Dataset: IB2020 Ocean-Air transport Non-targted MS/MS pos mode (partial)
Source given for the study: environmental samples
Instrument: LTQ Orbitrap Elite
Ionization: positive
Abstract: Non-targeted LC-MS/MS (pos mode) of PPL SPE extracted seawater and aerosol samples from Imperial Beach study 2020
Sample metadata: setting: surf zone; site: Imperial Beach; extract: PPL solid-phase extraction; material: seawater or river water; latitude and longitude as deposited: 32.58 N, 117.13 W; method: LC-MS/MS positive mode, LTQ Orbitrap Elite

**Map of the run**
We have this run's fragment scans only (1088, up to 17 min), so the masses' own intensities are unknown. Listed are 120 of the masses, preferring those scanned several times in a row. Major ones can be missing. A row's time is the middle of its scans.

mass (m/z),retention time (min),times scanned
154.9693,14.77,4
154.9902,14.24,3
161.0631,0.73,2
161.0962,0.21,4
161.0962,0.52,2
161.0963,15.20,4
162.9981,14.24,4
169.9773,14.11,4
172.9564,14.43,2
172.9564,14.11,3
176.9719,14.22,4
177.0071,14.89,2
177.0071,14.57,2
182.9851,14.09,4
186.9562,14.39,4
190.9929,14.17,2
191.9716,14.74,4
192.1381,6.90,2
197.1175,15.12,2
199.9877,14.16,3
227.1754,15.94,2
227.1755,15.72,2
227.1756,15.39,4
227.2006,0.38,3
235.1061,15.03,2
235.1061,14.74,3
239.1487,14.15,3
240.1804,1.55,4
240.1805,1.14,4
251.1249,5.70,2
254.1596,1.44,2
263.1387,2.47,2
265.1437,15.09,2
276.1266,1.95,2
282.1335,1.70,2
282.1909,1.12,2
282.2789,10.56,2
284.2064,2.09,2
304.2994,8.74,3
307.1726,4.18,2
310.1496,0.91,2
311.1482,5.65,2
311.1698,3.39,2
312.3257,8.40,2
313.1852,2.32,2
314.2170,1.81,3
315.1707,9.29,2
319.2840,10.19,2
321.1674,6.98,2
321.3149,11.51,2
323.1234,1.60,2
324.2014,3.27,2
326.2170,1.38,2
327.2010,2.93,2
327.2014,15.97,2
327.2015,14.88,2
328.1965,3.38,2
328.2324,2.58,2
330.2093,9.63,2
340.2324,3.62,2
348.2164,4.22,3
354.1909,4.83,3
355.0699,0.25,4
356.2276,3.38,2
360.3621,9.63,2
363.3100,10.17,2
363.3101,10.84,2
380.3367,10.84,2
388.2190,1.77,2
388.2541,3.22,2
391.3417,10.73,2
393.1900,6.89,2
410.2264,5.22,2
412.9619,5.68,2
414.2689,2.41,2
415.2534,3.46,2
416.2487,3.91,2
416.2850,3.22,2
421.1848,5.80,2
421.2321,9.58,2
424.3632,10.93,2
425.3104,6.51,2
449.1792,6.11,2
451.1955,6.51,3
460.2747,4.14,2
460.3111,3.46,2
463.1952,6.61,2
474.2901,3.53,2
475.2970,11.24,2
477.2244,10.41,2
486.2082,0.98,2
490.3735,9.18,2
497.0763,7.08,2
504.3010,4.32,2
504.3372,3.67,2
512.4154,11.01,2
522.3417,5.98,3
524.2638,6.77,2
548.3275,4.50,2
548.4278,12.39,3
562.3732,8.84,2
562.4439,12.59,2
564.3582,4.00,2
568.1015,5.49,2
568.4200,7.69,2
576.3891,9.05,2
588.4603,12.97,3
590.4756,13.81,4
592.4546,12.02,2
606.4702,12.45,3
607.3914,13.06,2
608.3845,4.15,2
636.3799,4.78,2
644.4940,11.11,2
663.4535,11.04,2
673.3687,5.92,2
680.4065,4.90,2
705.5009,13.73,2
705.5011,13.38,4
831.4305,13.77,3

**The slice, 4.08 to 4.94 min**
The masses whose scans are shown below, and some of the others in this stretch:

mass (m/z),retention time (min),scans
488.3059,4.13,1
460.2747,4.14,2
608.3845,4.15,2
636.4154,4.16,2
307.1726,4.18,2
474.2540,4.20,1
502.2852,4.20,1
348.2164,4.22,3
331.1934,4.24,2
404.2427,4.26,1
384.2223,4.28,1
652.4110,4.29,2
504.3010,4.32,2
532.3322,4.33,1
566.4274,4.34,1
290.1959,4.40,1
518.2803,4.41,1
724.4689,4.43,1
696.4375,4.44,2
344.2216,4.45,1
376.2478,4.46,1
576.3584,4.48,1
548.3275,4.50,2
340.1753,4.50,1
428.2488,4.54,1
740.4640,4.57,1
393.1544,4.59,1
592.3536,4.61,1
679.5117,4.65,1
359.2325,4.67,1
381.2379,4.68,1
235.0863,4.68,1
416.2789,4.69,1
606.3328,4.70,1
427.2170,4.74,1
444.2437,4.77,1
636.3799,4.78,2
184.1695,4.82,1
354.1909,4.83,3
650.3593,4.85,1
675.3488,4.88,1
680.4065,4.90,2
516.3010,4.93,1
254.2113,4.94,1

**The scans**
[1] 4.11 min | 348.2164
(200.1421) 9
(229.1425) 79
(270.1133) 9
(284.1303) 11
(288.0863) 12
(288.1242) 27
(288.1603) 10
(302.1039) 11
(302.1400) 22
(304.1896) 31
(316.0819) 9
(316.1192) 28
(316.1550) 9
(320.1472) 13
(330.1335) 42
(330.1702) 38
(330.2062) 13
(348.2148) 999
Best ion formula, uncertain: C20H30NO4+. A better scan would help confirm this.

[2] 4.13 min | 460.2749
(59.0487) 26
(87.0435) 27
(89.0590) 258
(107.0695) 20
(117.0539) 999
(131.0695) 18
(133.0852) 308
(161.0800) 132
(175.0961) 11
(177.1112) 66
[M+NH4]+ of C19H38O11, probably COC(=O)COCCOCCOCCOCCOCCOCCOCCOCCO. Confidence 0.74.
Chance of each structure for C19H38O11 [M+NH4]+:
- COC(=O)COCCOCCOCCOCCOCCOCCOCCOCCO (0.74)
- O=C(O)CCOCCOCCOCCOCCOCCOCCOCCOCCO (0.05)
- other (0.21)
Assigned peaks:
- 177.1112: C8H17O4+ (piece *CCOCCOCCOCCO)
- 161.0800: C7H13O4+
- 133.0852: C6H13O3+ (piece *CCOCCOCCO)
- 117.0539: C5H9O3+
- 89.0590: C4H9O2+ (piece *CCOCCO)

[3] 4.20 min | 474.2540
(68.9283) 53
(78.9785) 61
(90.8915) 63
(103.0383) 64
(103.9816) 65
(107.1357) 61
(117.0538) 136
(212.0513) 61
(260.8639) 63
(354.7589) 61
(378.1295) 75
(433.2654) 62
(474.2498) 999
Best ion formula, uncertain: C19H40NO12+. A better scan would help confirm this.

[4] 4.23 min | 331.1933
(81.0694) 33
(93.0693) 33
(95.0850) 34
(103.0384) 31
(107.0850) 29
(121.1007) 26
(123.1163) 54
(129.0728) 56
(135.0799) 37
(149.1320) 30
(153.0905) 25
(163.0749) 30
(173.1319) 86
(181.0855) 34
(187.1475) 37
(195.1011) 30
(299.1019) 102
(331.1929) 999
Low-mass fragments fit 173.1319 C13H17+, 153.0905 C9H13O2+, 149.1320 C11H17+, 123.1163 C9H15+, 121.1007 C9H13+, 107.0850 C8H11+, 103.0384 C4H7O3+, 95.0850 C7H11+, 93.0693 C7H9+, 81.0694 C6H9+.

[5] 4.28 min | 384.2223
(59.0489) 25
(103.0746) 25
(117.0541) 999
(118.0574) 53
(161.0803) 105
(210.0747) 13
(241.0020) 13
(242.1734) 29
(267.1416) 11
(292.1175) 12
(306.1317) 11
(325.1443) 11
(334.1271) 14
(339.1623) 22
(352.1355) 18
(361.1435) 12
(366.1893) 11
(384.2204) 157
Tentatively CCOC(=O)CCOCCOCCOCCOCCOCC(=O)OC (C16H30O9, [M+NH4]+). Confidence 0.65.
Chance of each structure for C16H30O9 [M+NH4]+:
- CCOC(=O)CCOCCOCCOCCOCCOCC(=O)OC (0.65)
- other (0.35)
Assigned peaks:
- 384.2204: C16H34NO9+ (precursor)
- 161.0803: C7H13O4+
- 117.0541: C5H9O3+

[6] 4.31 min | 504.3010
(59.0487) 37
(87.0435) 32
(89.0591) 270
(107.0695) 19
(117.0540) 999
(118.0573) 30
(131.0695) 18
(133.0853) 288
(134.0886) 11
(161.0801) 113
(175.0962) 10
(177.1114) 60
[M+NH4]+ of C21H42O12, probably COC(=O)COCCOCCOCCOCCOCCOCCOCCOCCOCCO. Confidence 0.79. Likely class: Carboxylic acids and derivatives.
Chance of each structure for C21H42O12 [M+NH4]+:
- COC(=O)COCCOCCOCCOCCOCCOCCOCCOCCOCCO (0.79)
- other (0.21)
Assigned peaks:
- 177.1114: C8H17O4+ (piece *CCOCCOCCOCCO)
- 161.0801: C7H13O4+
- 133.0853: C6H13O3+ (piece *CCOCCOCCO)
- 117.0540: C5H9O3+
- 89.0591: C4H9O2+ (piece *CCOCCO)

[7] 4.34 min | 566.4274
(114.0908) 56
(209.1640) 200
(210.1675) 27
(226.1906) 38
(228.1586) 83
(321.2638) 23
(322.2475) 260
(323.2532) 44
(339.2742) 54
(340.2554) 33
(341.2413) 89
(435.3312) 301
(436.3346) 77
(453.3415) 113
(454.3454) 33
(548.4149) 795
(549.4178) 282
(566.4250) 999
Likely formula C30H55N5O5 ([M+H]+, ion C30H56N5O5+). Confidence 0.85.
Chance of each structure for C30H55N5O5 [M+H]+:
- O=C1CCCCCNC(=O)CCCCCNC(=O)CCCCCNC(=O)CCCCCNC(=O)CCCCCN1 (0.45)
- other (0.55)
Assigned peaks:
- 566.4250: C30H56N5O5+ (precursor)
- 548.4149: C30H54N5O4+ (H2O lost)
- 453.3415: C24H45N4O4+
- 435.3312: C24H43N4O3+
- 341.2413: C18H33N2O4+
- 339.2742: C18H35N4O2+
- 322.2475: C18H32N3O2+
- 228.1586: C12H22NO3+
- 226.1906: C12H24N3O+
- 209.1640: C12H21N2O+
- 114.0908: C6H12NO+

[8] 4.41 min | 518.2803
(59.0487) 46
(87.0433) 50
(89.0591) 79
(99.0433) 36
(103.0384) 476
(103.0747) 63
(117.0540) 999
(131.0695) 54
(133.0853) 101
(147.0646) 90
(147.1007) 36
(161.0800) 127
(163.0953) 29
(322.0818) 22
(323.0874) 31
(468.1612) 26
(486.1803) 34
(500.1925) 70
Tentatively COC(=O)COCCOCCOCCOCCOCCOCCOCCOCCOCC(=O)O (C21H40O13, [M+NH4]+). Confidence 0.65. Likely class: Carboxylic acids and derivatives.
Chance of each structure for C21H40O13 [M+NH4]+:
- COC(=O)COCCOCCOCCOCCOCCOCCOCCOCCOCC(=O)O (0.65)
- other (0.35)
Assigned peaks:
- 161.0800: C7H13O4+
- 147.0646: C6H11O4+
- 133.0853: C6H13O3+
- 131.0695: C6H11O3+
- 117.0540: C5H9O3+
- 103.0747: C5H11O2+
- 103.0384: C4H7O3+
- 89.0591: C4H9O2+
- 87.0433: C4H7O2+
- 59.0487: C3H7O+

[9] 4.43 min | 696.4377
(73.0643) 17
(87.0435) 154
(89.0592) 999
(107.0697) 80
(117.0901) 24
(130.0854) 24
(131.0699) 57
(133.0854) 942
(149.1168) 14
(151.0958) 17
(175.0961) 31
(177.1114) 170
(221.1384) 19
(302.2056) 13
[M+NH4]+ of C30H62O16, probably HO-PEG15-OH, OCCOCCOCCOCCOCCOCCOCCOCCOCCOCCOCCOCCOCCOCCOCCO. Confidence 0.89. Likely class: Organooxygen compounds.
Chance of each structure for C30H62O16 [M+NH4]+:
- HO-PEG15-OH, OCCOCCOCCOCCOCCOCCOCCOCCOCCOCCOCCOCCOCCOCCOCCO (0.89)
- other (0.11)
Assigned peaks:
- 177.1114: C8H17O4+ (piece *CCOCCOCCOCCO)
- 133.0854: C6H13O3+ (piece *CCOCCOCCO)
- 131.0699: C6H11O3+
- 107.0697: C4H11O3+ (piece *OCCOCCO)
- 89.0592: C4H9O2+ (piece *CCOCCO)
- 87.0435: C4H7O2+

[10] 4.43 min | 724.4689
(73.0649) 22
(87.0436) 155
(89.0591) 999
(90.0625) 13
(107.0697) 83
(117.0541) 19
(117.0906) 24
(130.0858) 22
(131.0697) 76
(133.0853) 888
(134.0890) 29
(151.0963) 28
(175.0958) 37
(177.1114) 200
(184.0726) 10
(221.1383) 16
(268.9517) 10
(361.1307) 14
Best ion formula, uncertain: C32H70NO16+. Confidence 0.59.
Chance of each structure for C32H66O16 [M+NH4]+:
- OCCOCCOCCOCCOCCOCCOCCOCCCCOCCOCCOCCOCCOCCOCCOCCO (in silico) (0.11)
- CCOCCOCCOCCOCCOCCOCCOCCOCCOCCOCCOCCOCCOCCOCCOCCO (0.04)
- other (0.85)
Assigned peaks:
- 177.1114: C8H17O4+
- 133.0853: C6H13O3+
- 131.0697: C6H11O3+
- 107.0697: C4H11O3+
- 89.0591: C4H9O2+
- 87.0436: C4H7O2+

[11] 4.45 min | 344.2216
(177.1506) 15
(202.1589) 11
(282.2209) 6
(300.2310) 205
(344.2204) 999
Likely formula C21H29NO3 ([M+H]+, ion C21H30NO3+). Confidence 0.70.
Assigned peaks:
- 344.2204: C21H30NO3+ (precursor)
- 300.2310: C20H30NO+ (CO2 lost)
- 202.1589: C14H20N+

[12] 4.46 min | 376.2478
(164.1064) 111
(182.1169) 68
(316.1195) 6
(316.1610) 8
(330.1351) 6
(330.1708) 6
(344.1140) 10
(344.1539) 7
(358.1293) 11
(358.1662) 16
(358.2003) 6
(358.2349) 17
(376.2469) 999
Ion formula C22H34NO4+; adduct and structure open. Confidence 0.99.
Assigned peaks:
- 376.2469: C22H34NO4+ (precursor)
- 358.2349: C22H32NO3+ (H2O lost)
- 182.1169: C10H16NO2+
- 164.1064: C10H14NO+

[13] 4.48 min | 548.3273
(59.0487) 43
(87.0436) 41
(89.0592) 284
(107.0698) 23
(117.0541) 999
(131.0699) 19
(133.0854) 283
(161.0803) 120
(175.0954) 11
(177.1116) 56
[M+NH4]+ of C23H46O13, probably COC(=O)COCCOCCOCCOCCOCCOCCOCCOCCOCCOCCO. Confidence 0.73. Likely class: Carboxylic acids and derivatives.
Chance of each structure for C23H46O13 [M+NH4]+:
- COC(=O)COCCOCCOCCOCCOCCOCCOCCOCCOCCOCCO (0.73)
- O=C(O)CCOCCOCCOCCOCCOCCOCCOCCOCCOCCOCCO (0.04)
- other (0.23)
Assigned peaks:
- 177.1116: C8H17O4+ (piece *CCOCCOCCOCCO)
- 161.0803: C7H13O4+
- 133.0854: C6H13O3+ (piece *CCOCCOCCO)
- 117.0541: C5H9O3+
- 89.0592: C4H9O2+ (piece *CCOCCO)
- 87.0436: C4H7O2+
- 59.0487: C3H7O+

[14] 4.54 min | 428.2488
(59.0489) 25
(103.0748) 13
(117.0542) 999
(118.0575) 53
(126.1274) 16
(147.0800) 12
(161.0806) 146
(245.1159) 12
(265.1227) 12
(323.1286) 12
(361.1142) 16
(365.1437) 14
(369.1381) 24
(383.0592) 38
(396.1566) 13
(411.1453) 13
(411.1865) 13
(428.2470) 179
Likely formula C18H34O10 ([M+NH4]+, ion C18H38NO10+). Confidence 0.79.
Chance of each structure for C18H34O10 [M+NH4]+:
- CCOC(=O)CCOCCOCCOCCOCCOCCOCC(=O)OC (0.51)
- other (0.49)
Assigned peaks:
- 428.2470: C18H38NO10+ (precursor)
- 161.0806: C7H13O4+
- 117.0542: C5H9O3+

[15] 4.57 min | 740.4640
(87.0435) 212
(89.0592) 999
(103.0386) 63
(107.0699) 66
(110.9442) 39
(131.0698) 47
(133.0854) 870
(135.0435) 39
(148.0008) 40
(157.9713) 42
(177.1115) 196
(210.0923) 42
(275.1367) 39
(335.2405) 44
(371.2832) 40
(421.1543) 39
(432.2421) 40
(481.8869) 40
[M+NH4]+ of C32H66O17, probably HO-PEG16-OH, OCCOCCOCCOCCOCCOCCOCCOCCOCCOCCOCCOCCOCCOCCOCCOCCO. Confidence 0.82.
Chance of each structure for C32H66O17 [M+NH4]+:
- HO-PEG16-OH, OCCOCCOCCOCCOCCOCCOCCOCCOCCOCCOCCOCCOCCOCCOCCOCCO (0.82)
- other (0.18)
Assigned peaks:
- 432.2421: C17H38NO11+
- 335.2405: C17H35O6+
- 177.1115: C8H17O4+ (piece *CCOCCOCCOCCO)
- 157.9713: C4NO6+
- 133.0854: C6H13O3+ (piece *CCOCCOCCO)
- 131.0698: C6H11O3+
- 107.0699: C4H11O3+ (piece *OCCOCCO)
- 103.0386: C4H7O3+
- 89.0592: C4H9O2+ (piece *CCOCCO)
- 87.0435: C4H7O2+

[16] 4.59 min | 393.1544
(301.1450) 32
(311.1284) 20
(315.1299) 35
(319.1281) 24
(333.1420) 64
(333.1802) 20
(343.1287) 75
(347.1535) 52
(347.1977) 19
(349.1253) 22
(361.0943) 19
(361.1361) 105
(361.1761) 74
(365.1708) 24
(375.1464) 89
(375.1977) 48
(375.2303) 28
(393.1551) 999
Unassigned.

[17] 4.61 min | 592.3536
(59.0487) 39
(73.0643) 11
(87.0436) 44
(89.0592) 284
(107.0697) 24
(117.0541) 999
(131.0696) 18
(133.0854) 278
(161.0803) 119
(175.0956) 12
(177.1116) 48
[M+NH4]+ of C25H50O14, probably COC(=O)COCCOCCOCCOCCOCCOCCOCCOCCOCCOCCOCCO. Confidence 0.74. Likely class: Carboxylic acids and derivatives.
Chance of each structure for C25H50O14 [M+NH4]+:
- COC(=O)COCCOCCOCCOCCOCCOCCOCCOCCOCCOCCOCCO (0.74)
- other (0.26)
Assigned peaks:
- 177.1116: C8H17O4+ (piece *CCOCCOCCOCCO)
- 161.0803: C7H13O4+
- 133.0854: C6H13O3+ (piece *CCOCCOCCO)
- 117.0541: C5H9O3+
- 89.0592: C4H9O2+ (piece *CCOCCO)
- 87.0436: C4H7O2+

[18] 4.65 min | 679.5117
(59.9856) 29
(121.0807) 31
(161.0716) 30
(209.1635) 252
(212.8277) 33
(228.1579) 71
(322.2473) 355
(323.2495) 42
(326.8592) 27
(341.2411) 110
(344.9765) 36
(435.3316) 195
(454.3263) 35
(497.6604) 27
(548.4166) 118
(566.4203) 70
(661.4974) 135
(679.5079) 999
Best ion formula, uncertain: C36H67N6O6+. Confidence 0.81.
Assigned peaks:
- 679.5079: C36H67N6O6+ (precursor)
- 661.4974: C36H65N6O5+ (H2O lost)
- 454.3263: C24H44N3O5+
- 435.3316: C24H43N4O3+
- 341.2411: C18H33N2O4+
- 322.2473: C18H32N3O2+
- 228.1579: C12H22NO3+
- 209.1635: C12H21N2O+

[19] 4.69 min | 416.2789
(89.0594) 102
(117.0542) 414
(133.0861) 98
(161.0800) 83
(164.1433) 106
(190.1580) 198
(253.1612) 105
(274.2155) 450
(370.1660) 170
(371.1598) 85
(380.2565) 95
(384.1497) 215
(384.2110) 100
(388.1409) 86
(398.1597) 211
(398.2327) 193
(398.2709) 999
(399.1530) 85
Ion formula C25H38NO4+; adduct and structure open. A better scan would help confirm this.

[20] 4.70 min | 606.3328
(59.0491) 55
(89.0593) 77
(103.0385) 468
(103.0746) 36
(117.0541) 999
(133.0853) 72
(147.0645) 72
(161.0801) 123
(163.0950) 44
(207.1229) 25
[M+NH4]+ of C25H48O15, probably COC(=O)COCCOCCOCCOCCOCCOCCOCCOCCOCCOCCOCC(=O)O. Confidence 0.71. Likely class: Carboxylic acids and derivatives.
Chance of each structure for C25H48O15 [M+NH4]+:
- COC(=O)COCCOCCOCCOCCOCCOCCOCCOCCOCCOCCOCC(=O)O (0.71)
- other (0.29)
Assigned peaks:
- 163.0950: C7H15O4+ (piece *CCOCCOCC(=O)OC)
- 161.0801: C7H13O4+ (piece *CCOCCOCC(=O)OC)
- 147.0645: C6H11O4+
- 133.0853: C6H13O3+
- 117.0541: C5H9O3+ (piece *CCOCC(=O)OC)
- 103.0385: C4H7O3+
- 89.0593: C4H9O2+
- 59.0491: C3H7O+

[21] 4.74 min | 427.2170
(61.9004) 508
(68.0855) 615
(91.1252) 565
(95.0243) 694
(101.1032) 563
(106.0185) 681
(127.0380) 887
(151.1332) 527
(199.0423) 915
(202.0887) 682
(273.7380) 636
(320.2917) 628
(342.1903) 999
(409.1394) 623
Best ion formula, uncertain: C18H35O11+. A better scan would help confirm this.

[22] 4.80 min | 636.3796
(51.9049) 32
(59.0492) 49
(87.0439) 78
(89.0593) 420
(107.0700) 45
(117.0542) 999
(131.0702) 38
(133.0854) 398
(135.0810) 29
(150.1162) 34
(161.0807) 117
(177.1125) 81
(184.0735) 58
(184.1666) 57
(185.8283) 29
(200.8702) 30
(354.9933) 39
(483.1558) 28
[M+NH4]+ of C27H54O15, probably COC(=O)COCCOCCOCCOCCOCCOCCOCCOCCOCCOCCOCCOCCO. Confidence 0.72.
Chance of each structure for C27H54O15 [M+NH4]+:
- COC(=O)COCCOCCOCCOCCOCCOCCOCCOCCOCCOCCOCCOCCO (0.72)
- O=C(O)CCOCCOCCOCCOCCOCCOCCOCCOCCOCCOCCOCCOCCO (0.06)
- other (0.22)
Assigned peaks:
- 161.0807: C7H13O4+
- 133.0854: C6H13O3+ (piece *CCOCCOCCO)
- 117.0542: C5H9O3+
- 107.0700: C4H11O3+
- 89.0593: C4H9O2+ (piece *CCOCCO)
- 87.0439: C4H7O2+
- 59.0492: C3H7O+

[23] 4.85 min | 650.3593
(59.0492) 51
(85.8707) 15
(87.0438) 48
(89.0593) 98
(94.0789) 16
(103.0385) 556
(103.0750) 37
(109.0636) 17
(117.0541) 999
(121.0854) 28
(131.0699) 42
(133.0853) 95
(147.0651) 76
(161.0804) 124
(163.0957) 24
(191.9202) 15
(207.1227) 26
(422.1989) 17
[M+NH4]+ of C27H52O16, probably COC(=O)COCCOCCOCCOCCOCCOCCOCCOCCOCCOCCOCCOCC(=O)O. Confidence 0.70.
Chance of each structure for C27H52O16 [M+NH4]+:
- COC(=O)COCCOCCOCCOCCOCCOCCOCCOCCOCCOCCOCCOCC(=O)O (0.70)
- other (0.30)
Assigned peaks:
- 161.0804: C7H13O4+ (piece *CCOCCOCC(=O)OC)
- 147.0651: C6H11O4+
- 133.0853: C6H13O3+
- 131.0699: C6H11O3+
- 117.0541: C5H9O3+ (piece *CCOCC(=O)OC)
- 103.0385: C4H7O3+
- 89.0593: C4H9O2+
- 87.0438: C4H7O2+
- 59.0492: C3H7O+

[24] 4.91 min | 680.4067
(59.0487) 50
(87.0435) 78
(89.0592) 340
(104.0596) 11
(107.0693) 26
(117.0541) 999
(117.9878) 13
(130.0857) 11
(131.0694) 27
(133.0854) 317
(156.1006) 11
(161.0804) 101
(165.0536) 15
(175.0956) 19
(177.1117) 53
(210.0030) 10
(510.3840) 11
Tentatively COC(=O)COCCOCCOCCOCCOCCOCCOCCOCCOCCOCCOCCOCCOCCO (C29H58O16, [M+NH4]+). Confidence 0.69.
Chance of each structure for C29H58O16 [M+NH4]+:
- COC(=O)COCCOCCOCCOCCOCCOCCOCCOCCOCCOCCOCCOCCOCCO (0.69)
- O=C(O)CCOCCOCCOCCOCCOCCOCCOCCOCCOCCOCCOCCOCCOCCO (0.03)
- other (0.28)
Assigned peaks:
- 177.1117: C8H17O4+
- 161.0804: C7H13O4+
- 133.0854: C6H13O3+
- 117.0541: C5H9O3+
- 89.0592: C4H9O2+
- 87.0435: C4H7O2+
- 59.0487: C3H7O+

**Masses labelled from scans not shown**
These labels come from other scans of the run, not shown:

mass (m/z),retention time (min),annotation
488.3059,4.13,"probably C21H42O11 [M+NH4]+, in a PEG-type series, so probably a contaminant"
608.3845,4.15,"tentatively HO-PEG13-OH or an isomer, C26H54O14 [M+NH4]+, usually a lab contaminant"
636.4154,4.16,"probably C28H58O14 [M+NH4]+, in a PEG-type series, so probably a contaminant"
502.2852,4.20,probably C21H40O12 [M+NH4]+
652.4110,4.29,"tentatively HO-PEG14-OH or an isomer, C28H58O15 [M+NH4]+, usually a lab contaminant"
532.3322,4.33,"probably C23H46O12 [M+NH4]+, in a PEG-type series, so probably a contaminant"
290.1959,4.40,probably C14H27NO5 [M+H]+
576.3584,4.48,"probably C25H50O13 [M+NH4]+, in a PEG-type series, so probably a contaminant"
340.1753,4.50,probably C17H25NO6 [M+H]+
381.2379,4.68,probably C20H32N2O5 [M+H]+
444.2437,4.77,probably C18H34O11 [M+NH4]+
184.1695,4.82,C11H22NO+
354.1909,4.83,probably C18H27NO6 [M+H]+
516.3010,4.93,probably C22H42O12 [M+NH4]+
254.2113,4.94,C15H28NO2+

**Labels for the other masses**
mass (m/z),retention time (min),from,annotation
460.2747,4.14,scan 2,"likely COC(=O)COCCOCCOCCOCCOCCOCCOCCOCCO, C19H38O11 [M+NH4]+, usually a lab contaminant"
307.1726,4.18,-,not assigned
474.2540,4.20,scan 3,tentatively C19H40NO12+
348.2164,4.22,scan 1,tentatively C20H30NO4+
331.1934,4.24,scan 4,not assigned
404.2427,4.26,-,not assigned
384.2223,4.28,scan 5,"tentatively CCOC(=O)CCOCCOCCOCCOCCOCC(=O)OC, C16H30O9 [M+NH4]+, usually a lab contaminant"
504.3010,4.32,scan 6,"likely COC(=O)COCCOCCOCCOCCOCCOCCOCCOCCOCCO, C21H42O12 [M+NH4]+, usually a lab contaminant"
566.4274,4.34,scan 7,probably C30H55N5O5 [M+H]+
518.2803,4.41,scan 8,"tentatively COC(=O)COCCOCCOCCOCCOCCOCCOCCOCCOCC(=O)O, C21H40O13 [M+NH4]+, usually a lab contaminant"
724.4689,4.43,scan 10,tentatively C32H70NO16+
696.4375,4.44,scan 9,"likely HO-PEG15-OH, C30H62O16 [M+NH4]+, usually a lab contaminant"
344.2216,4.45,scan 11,probably C21H29NO3 [M+H]+
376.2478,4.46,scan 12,C22H34NO4+
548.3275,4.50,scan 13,"likely COC(=O)COCCOCCOCCOCCOCCOCCOCCOCCOCCOCCO, C23H46O13 [M+NH4]+, usually a lab contaminant"
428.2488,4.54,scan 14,probably C18H34O10 [M+NH4]+
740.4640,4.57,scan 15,"likely HO-PEG16-OH, C32H66O17 [M+NH4]+, usually a lab contaminant"
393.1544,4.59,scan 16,not assigned
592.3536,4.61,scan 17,"likely COC(=O)COCCOCCOCCOCCOCCOCCOCCOCCOCCOCCOCCO, C25H50O14 [M+NH4]+, usually a lab contaminant"
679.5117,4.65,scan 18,tentatively C36H67N6O6+
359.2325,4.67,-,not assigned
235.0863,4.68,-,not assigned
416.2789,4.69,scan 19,probably C25H38NO4+
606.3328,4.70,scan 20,"likely COC(=O)COCCOCCOCCOCCOCCOCCOCCOCCOCCOCCOCC(=O)O, C25H48O15 [M+NH4]+, usually a lab contaminant"
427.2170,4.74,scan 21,tentatively C18H35O11+
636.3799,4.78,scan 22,"likely COC(=O)COCCOCCOCCOCCOCCOCCOCCOCCOCCOCCOCCOCCO, C27H54O15 [M+NH4]+, usually a lab contaminant"
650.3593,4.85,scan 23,"likely COC(=O)COCCOCCOCCOCCOCCOCCOCCOCCOCCOCCOCCOCC(=O)O, C27H52O16 [M+NH4]+, usually a lab contaminant"
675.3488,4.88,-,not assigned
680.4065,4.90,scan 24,"tentatively COC(=O)COCCOCCOCCOCCOCCOCCOCCOCCOCCOCCOCCOCCOCCO, C29H58O16 [M+NH4]+, usually a lab contaminant"